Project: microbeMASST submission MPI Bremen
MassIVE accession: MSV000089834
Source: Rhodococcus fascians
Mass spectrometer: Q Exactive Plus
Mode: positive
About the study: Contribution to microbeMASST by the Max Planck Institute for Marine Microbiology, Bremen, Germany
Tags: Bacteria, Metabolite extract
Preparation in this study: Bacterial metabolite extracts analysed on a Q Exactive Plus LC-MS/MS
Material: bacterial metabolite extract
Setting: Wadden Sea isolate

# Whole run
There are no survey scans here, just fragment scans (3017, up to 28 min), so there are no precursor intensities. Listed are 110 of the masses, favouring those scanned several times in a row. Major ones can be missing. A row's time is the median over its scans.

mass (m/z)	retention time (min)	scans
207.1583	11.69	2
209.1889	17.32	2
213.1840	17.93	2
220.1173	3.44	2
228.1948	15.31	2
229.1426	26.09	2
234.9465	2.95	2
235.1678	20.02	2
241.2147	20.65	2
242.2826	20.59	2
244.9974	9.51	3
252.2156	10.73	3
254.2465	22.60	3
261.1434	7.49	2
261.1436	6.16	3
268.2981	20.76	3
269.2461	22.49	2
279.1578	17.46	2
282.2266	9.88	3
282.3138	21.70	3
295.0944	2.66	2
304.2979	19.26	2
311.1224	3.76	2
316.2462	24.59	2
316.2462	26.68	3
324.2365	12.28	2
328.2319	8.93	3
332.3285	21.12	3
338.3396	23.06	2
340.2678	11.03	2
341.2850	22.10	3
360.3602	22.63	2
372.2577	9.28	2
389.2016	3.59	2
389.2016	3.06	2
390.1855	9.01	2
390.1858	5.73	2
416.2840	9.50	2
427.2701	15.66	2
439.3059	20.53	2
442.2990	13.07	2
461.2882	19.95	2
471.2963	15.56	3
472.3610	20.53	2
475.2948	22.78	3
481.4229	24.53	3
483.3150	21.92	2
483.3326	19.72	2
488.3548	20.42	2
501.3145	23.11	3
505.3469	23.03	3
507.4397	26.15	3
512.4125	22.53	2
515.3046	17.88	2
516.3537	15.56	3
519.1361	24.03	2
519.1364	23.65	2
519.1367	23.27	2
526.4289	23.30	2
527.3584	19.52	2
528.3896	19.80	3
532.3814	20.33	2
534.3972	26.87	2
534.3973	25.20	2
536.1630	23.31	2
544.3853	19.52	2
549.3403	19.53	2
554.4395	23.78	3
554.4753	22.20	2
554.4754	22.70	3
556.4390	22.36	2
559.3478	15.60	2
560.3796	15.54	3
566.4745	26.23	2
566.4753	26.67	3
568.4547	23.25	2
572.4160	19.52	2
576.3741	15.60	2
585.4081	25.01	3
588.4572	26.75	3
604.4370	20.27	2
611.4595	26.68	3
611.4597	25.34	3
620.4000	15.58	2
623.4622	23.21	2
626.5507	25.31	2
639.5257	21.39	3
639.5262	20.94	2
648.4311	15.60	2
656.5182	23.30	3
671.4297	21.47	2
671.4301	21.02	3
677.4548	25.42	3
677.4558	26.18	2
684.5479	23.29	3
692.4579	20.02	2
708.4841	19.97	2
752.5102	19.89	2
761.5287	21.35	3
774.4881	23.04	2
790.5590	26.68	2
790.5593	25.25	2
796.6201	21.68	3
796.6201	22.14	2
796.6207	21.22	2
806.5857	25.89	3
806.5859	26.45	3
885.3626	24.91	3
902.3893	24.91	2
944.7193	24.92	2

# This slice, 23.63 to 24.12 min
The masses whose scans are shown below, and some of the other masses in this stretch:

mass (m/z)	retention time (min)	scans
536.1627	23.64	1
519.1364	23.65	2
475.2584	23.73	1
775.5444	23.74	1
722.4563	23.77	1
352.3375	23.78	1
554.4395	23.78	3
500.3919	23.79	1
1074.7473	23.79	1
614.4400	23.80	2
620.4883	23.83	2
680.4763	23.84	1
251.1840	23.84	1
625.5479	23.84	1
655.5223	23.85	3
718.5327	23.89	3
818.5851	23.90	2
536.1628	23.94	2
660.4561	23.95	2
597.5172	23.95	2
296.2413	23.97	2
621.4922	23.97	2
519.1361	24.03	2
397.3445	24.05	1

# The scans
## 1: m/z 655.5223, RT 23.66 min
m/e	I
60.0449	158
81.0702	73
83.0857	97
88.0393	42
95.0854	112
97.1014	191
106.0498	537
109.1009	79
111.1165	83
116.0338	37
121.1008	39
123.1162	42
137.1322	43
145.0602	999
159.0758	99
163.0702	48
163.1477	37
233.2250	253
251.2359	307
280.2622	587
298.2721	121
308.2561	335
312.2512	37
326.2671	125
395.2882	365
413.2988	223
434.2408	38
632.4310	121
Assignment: Ion C37H71N2O7+, likely [M+H]+ of C37H70N2O7; structure open. Confidence 0.99.
Peaks: 60.0449: C2H6NO+; 81.0702: C6H9+; 83.0857: C6H11+; 88.0393: C3H6NO2+; 95.0854: C7H11+; 97.1014: C7H13+; 106.0498: C3H8NO3+; 109.1009: C8H13+; 111.1165: C8H15+; 137.1322: C10H17+; 145.0602: C5H9N2O3+; 159.0758: C6H11N2O3+; 163.0702: C5H11N2O4+; 233.2250: C17H29+; 251.2359: C17H31O+; 280.2622: C18H34NO+; 326.2671: C19H36NO3+; 395.2882: C22H39N2O4+; 413.2988: C22H41N2O5+

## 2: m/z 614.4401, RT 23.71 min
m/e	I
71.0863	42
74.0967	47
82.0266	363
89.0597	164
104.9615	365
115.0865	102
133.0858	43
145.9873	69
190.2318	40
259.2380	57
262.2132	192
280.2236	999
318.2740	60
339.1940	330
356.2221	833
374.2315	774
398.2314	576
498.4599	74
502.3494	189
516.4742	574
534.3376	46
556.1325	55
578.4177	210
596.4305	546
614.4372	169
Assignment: Best ion formula, uncertain: C32H65NNaO6S+. Confidence 0.54.
Candidates for C32H65NO6S [M+Na]+, with the chance of each: CC(C)CCCCCCCCCCCC(O)C(CS(=O)(=O)O)NC(=O)C(O)CCCCCCCCCCC(C)C 19%; not listed 81%
Peaks: 71.0863: C5H11+; 74.0967: C4H12N+; 82.0266: C2H5NNaO+; 104.9615: H2NaO3S+; 145.9873: C2H5NNaO3S+; 262.2132: C15H29NNaO+; 280.2236: C15H31NNaO2+; 356.2221: C17H35NNaO3S+; 374.2315: C17H37NNaO4S+; 398.2314: C19H37NNaO4S+; 516.4742: C32H63NNaO2+ (H2O4S lost); 596.4305: C32H63NNaO5S+ (H2O lost); 614.4372: C32H65NNaO6S+ precursor

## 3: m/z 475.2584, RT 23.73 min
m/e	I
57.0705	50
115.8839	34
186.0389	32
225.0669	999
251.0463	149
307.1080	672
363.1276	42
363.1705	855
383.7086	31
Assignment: Formula candidates: C27H40O5P+ 0.43. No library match.

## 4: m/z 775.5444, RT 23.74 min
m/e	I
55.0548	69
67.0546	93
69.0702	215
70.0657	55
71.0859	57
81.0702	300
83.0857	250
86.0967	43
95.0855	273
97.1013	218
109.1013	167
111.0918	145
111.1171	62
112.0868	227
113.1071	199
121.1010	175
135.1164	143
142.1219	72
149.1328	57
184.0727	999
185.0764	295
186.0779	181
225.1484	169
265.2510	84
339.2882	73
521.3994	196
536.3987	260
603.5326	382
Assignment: Small ions: 149.1328 C11H17+, 135.1164 C10H15+, 121.1010 C9H13+, 113.1071 C6H13N2+, 112.0868 C5H10N3+, 111.1171 C8H15+, 111.0918 C6H11N2+, 109.1013 C8H13+, 97.1013 C7H13+, 95.0855 C7H11+, 83.0857 C6H11+, 81.0702 C6H9+, 71.0859 C5H11+, 70.0657 C4H8N+, 69.0702 C5H9+, 67.0546 C5H7+, 55.0548 C4H7+. Formula: undetermined. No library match.

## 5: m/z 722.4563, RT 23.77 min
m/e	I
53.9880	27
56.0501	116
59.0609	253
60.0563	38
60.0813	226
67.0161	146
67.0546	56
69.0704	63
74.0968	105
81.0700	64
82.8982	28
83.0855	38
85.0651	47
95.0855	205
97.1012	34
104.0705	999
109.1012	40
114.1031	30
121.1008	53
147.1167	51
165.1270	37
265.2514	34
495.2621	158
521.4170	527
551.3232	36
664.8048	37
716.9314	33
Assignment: Small ions: 147.1167 C11H15+, 121.1008 C9H13+, 104.0705 C4H10NO2+, 95.0855 C7H11+, 81.0700 C6H9+, 74.0968 C4H12N+, 69.0704 C5H9+, 67.0546 C5H7+, 60.0813 C3H10N+, 59.0609 C2H7N2+, 56.0501 C3H6N+. Formula: undetermined. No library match.

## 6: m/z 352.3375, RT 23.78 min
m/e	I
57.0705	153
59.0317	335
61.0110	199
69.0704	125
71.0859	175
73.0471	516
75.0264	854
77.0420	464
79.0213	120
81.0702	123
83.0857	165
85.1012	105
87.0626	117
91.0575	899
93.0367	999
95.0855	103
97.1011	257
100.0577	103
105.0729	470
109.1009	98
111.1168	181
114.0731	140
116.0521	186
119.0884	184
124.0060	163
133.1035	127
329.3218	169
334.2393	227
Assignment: Small ions: 111.1168 C8H15+, 109.1009 C8H13+, 97.1011 C7H13+, 95.0855 C7H11+, 85.1012 C6H13+, 83.0857 C6H11+, 81.0702 C6H9+, 71.0859 C5H11+, 69.0704 C5H9+, 57.0705 C4H9+. Formula: undetermined. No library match.

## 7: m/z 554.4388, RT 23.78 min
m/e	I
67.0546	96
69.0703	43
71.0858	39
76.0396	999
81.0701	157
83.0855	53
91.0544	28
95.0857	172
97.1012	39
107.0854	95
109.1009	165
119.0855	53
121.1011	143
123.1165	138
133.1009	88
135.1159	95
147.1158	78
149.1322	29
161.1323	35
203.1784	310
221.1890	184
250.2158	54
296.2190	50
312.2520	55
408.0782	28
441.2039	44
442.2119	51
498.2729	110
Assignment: Best ion formula, uncertain: C32H60NO6+. Confidence 0.51.
Peaks: 67.0546: C5H7+; 69.0703: C5H9+; 81.0701: C6H9+; 83.0855: C6H11+; 95.0857: C7H11+; 107.0854: C8H11+; 109.1009: C8H13+; 119.0855: C9H11+; 121.1011: C9H13+; 133.1009: C10H13+; 135.1159: C10H15+; 147.1158: C11H15+; 203.1784: C15H23+; 221.1890: C15H25O+; 250.2158: C16H28NO+; 312.2520: C18H34NO3+

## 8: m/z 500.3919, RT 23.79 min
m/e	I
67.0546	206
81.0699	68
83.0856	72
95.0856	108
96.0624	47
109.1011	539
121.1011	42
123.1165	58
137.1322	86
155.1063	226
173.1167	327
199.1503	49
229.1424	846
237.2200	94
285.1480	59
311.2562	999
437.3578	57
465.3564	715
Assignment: The ion is C28H54NO6+. Confidence 0.97. Class: Glycerolipids.
Peaks: 67.0546: C5H7+; 81.0699: C6H9+; 83.0856: C6H11+; 95.0856: C7H11+; 109.1011: C8H13+; 121.1011: C9H13+; 137.1322: C10H17+; 155.1063: C9H15O2+; 173.1167: C9H17O3+; 229.1424: C12H21O4+; 237.2200: C16H29O+; 465.3564: C28H49O5+ (H2O + NH3 lost)

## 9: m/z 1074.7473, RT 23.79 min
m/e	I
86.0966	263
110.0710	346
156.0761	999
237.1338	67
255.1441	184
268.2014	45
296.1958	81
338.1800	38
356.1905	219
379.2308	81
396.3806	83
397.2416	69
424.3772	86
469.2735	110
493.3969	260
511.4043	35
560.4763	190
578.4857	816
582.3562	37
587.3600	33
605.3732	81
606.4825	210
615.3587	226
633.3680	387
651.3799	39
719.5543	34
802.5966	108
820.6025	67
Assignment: Small ions: 156.0761 C6H10N3O2+, 110.0710 C5H8N3+, 86.0966 C5H12N+. Possible markers: 110.0710 (histidine immonium), 86.0966 (leucine or isoleucine immonium). Formula: undetermined. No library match.

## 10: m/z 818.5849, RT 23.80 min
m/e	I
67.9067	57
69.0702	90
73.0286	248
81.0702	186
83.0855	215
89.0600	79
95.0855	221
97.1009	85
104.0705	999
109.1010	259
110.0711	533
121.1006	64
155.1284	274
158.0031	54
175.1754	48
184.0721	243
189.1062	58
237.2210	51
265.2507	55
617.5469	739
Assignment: Small ions: 155.1284 C7H15N4+, 121.1006 C9H13+, 110.0711 C5H8N3+, 109.1010 C8H13+, 104.0705 C4H10NO2+, 97.1009 C7H13+, 95.0855 C7H11+, 89.0600 C4H9O2+, 83.0855 C6H11+, 81.0702 C6H9+, 73.0286 C3H5O2+, 69.0702 C5H9+. Possible markers: 110.0711 (histidine immonium). Formula: undetermined. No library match.

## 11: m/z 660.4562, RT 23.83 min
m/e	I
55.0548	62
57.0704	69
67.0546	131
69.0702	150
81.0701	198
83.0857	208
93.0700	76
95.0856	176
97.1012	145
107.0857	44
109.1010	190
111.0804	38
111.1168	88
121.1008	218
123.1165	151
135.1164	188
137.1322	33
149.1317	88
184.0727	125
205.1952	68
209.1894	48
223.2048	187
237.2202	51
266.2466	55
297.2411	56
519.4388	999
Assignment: The ion is C35H67NO8P+. Confidence 1.00. Class: Glycerophospholipids.
Peaks: 55.0548: C4H7+; 57.0704: C4H9+; 67.0546: C5H7+; 69.0702: C5H9+; 81.0701: C6H9+; 83.0857: C6H11+; 93.0700: C7H9+; 95.0856: C7H11+; 97.1012: C7H13+; 107.0857: C8H11+; 109.1010: C8H13+; 111.1168: C8H15+; 121.1008: C9H13+; 135.1164: C10H15+; 149.1317: C11H17+; 184.0727: C5H15NO4P+; 205.1952: C15H25+; 209.1894: C14H25O+; 223.2048: C15H27O+; 237.2202: C16H29O+; 266.2466: C17H32NO+; 297.2411: C18H33O3+; 519.4388: C33H59O4+

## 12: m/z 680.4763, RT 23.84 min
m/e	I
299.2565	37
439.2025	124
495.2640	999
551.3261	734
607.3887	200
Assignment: Tentatively Tris(2,4-di-tert-butylphenyl)phosphate, CC(C)(C)c1ccc(OP(=O)(Oc2ccc(C(C)(C)C)cc2C(C)(C)C)Oc2ccc(C(C)(C)C)cc2C(C)(C)C)c(C(C)(C)C)c1 (C42H63O4P, [M+NH4]+). Confidence 0.63. Class: Organic phosphoric acids and derivatives.
Candidates for C42H63O4P [M+NH4]+, with the chance of each: Tris(2,4-di-tert-butylphenyl)phosphate, CC(C)(C)c1ccc(OP(=O)(Oc2ccc(C(C)(C)C)cc2C(C)(C)C)Oc2ccc(C(C)(C)C)cc2C(C)(C)C)c(C(C)(C)C)c1 63%; not listed 37%
Peaks: 439.2025: C26H32O4P+; 495.2640: C30H40O4P+; 551.3261: C34H48O4P+; 607.3887: C38H56O4P+ (C4H11N lost)

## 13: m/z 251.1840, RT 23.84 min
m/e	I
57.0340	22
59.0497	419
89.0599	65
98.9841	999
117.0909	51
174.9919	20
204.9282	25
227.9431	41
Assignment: The ion is C12H27O5+. Much of the strong signal is not assigned to this ion.

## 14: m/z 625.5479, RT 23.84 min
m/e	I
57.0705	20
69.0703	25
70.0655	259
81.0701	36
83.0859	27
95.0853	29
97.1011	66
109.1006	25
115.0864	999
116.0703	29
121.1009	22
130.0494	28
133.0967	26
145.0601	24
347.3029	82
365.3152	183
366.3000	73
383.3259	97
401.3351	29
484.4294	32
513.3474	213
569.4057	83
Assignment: Ion C37H73N2O5+, likely [M+H]+ of C37H72N2O5; structure open. Confidence 0.98. Class: Carboxylic acids and derivatives.
Candidates for C37H72N2O5 [M+H]+, with the chance of each: Ornithine-containing lipid, CC(C)CCCCCCCCCCCC(=O)OC(CCCCCCCCCCCC(C)C)CC(=O)NC(CCCN)C(=O)O 15%; CCCCCCCCCCCCCCC(CC(=O)NC(CCCN)C(=O)O)OC(=O)CCCCCCCCCCCC(C)C (in silico) 6%; CCCCCCCCCCCCCCC(=O)OC(CCCCCCCCCCCCCC)CC(=O)NC(CCCN)C(=O)O (in silico) 3%; not listed 76%
Peaks: 70.0655: C4H8N+; 97.1011: C7H13+; 115.0864: C5H11N2O+; 365.3152: C22H41N2O2+; 366.3000: C22H40NO3+; 383.3259: C22H43N2O3+

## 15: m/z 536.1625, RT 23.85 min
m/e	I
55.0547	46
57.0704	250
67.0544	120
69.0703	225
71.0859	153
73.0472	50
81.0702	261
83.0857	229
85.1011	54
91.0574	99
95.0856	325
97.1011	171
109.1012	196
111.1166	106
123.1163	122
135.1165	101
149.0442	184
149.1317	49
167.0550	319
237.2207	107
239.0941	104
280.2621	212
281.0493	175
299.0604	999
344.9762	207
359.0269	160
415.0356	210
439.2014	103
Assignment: Small ions: 135.1165 C10H15+, 111.1166 C8H15+, 109.1012 C8H13+, 97.1011 C7H13+, 95.0856 C7H11+, 85.1011 C6H13+, 83.0857 C6H11+, 81.0702 C6H9+, 71.0859 C5H11+, 69.0703 C5H9+, 67.0544 C5H7+, 57.0704 C4H9+. Formula: undetermined. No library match.

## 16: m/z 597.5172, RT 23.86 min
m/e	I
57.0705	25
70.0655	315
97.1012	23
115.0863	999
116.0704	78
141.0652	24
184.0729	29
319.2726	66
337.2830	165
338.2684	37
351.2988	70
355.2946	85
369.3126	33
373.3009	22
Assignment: Ion C35H69N2O5+, likely [M+H]+ of C35H68N2O5; structure open. Confidence 0.99. Class: Carboxylic acids and derivatives.
Candidates for C35H68N2O5 [M+H]+, with the chance of each: CCCCCCCCCCCCC(CC(=O)NC(CCCN)C(=O)O)OC(=O)CCCCCCCCCCCC(C)C (in silico) 10%; CC(C)CCCCCCCCCCCC(=O)OC(CCCCCCCCCC(C)C)CC(=O)NC(CCCN)C(=O)O (in silico) 5%; CCCCCCCCCCCCCCC(=O)OC(CCCCCCC)CCCCCCC(=O)NC(CCCN)C(=O)O 3%; 5-amino-2-(9-undecanoyloxynonadecanoylamino)pentanoic acid, CCCCCCCCCCC(=O)OC(CCCCCCCCCC)CCCCCCCC(=O)NC(CCCN)C(=O)O 3%; not listed 79%
Peaks: 70.0655: C4H8N+; 115.0863: C5H11N2O+; 116.0704: C5H10NO2+; 319.2726: C20H35N2O+; 337.2830: C20H37N2O2+; 351.2988: C21H39N2O2+; 355.2946: C20H39N2O3+

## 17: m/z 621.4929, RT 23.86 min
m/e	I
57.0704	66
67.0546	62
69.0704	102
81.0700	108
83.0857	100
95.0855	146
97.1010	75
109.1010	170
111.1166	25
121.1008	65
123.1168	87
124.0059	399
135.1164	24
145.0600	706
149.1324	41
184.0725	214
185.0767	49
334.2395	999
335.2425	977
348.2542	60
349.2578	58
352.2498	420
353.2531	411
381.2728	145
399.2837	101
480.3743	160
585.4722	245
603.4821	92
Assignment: Ion C34H70NO6S+, likely [M+H]+ of C34H69NO6S; structure open. The selected precursor is its M+1 isotope peak. Confidence 0.78.

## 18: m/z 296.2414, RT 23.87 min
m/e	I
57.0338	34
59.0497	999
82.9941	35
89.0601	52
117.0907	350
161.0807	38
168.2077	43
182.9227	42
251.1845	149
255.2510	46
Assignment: Ion C14H34NO5+, likely [M+NH4]+ of C14H30O5; structure open. Confidence 0.71.
Candidates for C14H30O5 [M+NH4]+, with the chance of each: CCOCC(C)OCC(C)OCC(C)OCC(C)O 27%; 2-[2-[2-(2-ethoxypropoxy)propoxy]propoxy]propan-1-ol, CCOC(C)COC(C)COC(C)COC(C)CO 8%; CCOCCCOCCCOCCCOCCCO (in silico) 3%; not listed 62%
Peaks: 59.0497: C3H7O+; 89.0601: C4H9O2+; 117.0907: C6H13O2+; 251.1845: C12H27O5+ (C2H7N lost)

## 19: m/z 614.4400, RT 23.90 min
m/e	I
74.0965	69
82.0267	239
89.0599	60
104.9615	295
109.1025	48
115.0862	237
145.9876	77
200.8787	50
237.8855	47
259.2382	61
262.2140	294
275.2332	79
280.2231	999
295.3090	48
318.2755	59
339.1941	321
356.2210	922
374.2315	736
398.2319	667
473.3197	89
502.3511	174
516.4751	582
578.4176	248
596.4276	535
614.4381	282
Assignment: Best ion formula, uncertain: C32H65NNaO6S+. Confidence 0.54.
Candidates for C32H65NO6S [M+Na]+, with the chance of each: CC(C)CCCCCCCCCCCC(O)C(CS(=O)(=O)O)NC(=O)C(O)CCCCCCCCCCC(C)C 19%; not listed 81%
Peaks: 74.0965: C4H12N+; 82.0267: C2H5NNaO+; 104.9615: H2NaO3S+; 145.9876: C2H5NNaO3S+; 262.2140: C15H29NNaO+; 275.2332: C17H32NaO+; 280.2231: C15H31NNaO2+; 318.2755: C19H37NNaO+; 356.2210: C17H35NNaO3S+; 374.2315: C17H37NNaO4S+; 398.2319: C19H37NNaO4S+; 502.3511: C25H53NNaO5S+; 516.4751: C32H63NNaO2+ (H2O4S lost); 614.4381: C32H65NNaO6S+ precursor

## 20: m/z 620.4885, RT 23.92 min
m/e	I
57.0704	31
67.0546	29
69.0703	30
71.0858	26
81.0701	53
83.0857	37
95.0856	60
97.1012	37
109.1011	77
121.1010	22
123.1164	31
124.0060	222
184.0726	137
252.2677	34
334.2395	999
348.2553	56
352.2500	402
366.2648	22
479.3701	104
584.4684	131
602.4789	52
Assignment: Tentatively Sulfobacin A, CC(C)CCCCCCCCCCCC(O)CC(=O)NC(CS(=O)(=O)O)C(O)CCCCCCCCCCCC(C)C or a related isomer (C34H69NO6S, [M+H]+). Confidence 0.55. Class: Fatty Acyls.
Peaks: 81.0701: C6H9+; 95.0856: C7H11+; 109.1011: C8H13+; 124.0060: C2H6NO3S+; 334.2395: C17H36NO3S+; 348.2553: C18H38NO3S+; 352.2500: C17H38NO4S+; 584.4684: C34H66NO4S+ (2 H2O lost); 602.4789: C34H68NO5S+ (H2O lost)

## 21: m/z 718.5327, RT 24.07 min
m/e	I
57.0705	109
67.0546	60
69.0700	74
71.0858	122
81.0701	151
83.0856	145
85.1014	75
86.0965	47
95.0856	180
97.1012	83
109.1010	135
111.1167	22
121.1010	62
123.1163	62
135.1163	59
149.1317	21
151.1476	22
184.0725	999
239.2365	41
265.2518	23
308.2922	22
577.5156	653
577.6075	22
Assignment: The ion is C39H77NO8P+. Confidence 0.98. Class: Glycerophospholipids.
Peaks: 57.0705: C4H9+; 67.0546: C5H7+; 69.0700: C5H9+; 71.0858: C5H11+; 81.0701: C6H9+; 83.0856: C6H11+; 85.1014: C6H13+; 86.0965: C5H12N+; 95.0856: C7H11+; 97.1012: C7H13+; 109.1010: C8H13+; 121.1010: C9H13+; 135.1163: C10H15+; 184.0725: C5H15NO4P+; 239.2365: C16H31O+

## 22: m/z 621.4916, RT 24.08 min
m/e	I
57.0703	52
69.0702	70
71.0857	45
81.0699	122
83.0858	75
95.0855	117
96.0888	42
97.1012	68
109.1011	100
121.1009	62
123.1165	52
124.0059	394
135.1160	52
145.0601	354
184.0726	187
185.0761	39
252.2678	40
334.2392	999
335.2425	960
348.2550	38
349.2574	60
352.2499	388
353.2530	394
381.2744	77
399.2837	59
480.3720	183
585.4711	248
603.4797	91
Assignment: Best ion formula, uncertain: C34H70NO6S+. The selected precursor is its M+1 isotope peak. Confidence 0.55.

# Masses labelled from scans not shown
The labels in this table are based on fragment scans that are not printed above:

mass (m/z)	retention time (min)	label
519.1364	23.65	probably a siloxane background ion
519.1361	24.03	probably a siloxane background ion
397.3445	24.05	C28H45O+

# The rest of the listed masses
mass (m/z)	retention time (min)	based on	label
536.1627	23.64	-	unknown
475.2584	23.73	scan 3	unknown
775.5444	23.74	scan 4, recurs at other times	unknown (perhaps background, or a peak's tail)
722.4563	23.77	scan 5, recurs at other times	unknown (perhaps background, or a peak's tail)
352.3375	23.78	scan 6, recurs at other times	unknown (perhaps background, or a peak's tail)
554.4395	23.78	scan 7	tentatively C32H60NO6+
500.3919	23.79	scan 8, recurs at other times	C28H54NO6+ (perhaps background, or a peak's tail)
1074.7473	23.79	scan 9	unknown
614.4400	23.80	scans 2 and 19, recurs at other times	tentatively C32H65NNaO6S+ (perhaps background, or a peak's tail)
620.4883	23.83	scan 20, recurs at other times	tentatively Sulfobacin A or an isomer, C34H69NO6S [M+H]+ (perhaps background, or a peak's tail)
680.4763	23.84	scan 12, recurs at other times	tentatively Tris(2,4-di-tert-butylphenyl)phosphate, C42H63O4P [M+NH4]+, usually a lab contaminant (perhaps background, or a peak's tail)
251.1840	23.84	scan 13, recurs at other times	probably C12H27O5+ (the spectrum may be mixed) (perhaps background, or a peak's tail)
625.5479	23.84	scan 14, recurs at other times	probably C37H72N2O5 [M+H]+ (perhaps background, or a peak's tail)
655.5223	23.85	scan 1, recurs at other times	probably C37H70N2O7 [M+H]+ (perhaps background, or a peak's tail)
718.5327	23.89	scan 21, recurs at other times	C39H77NO8P+ (perhaps background, or a peak's tail)
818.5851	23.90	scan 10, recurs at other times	unknown (perhaps background, or a peak's tail)
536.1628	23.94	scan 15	unknown
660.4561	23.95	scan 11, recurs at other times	C35H67NO8P+ (perhaps background, or a peak's tail)
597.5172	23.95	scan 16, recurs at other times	probably C35H68N2O5 [M+H]+ (perhaps background, or a peak's tail)
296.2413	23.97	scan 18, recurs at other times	probably C14H30O5 [M+NH4]+ (perhaps background, or a peak's tail)
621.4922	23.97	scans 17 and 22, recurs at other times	perhaps an isotope peak of C34H70NO6S+ (perhaps background, or a peak's tail)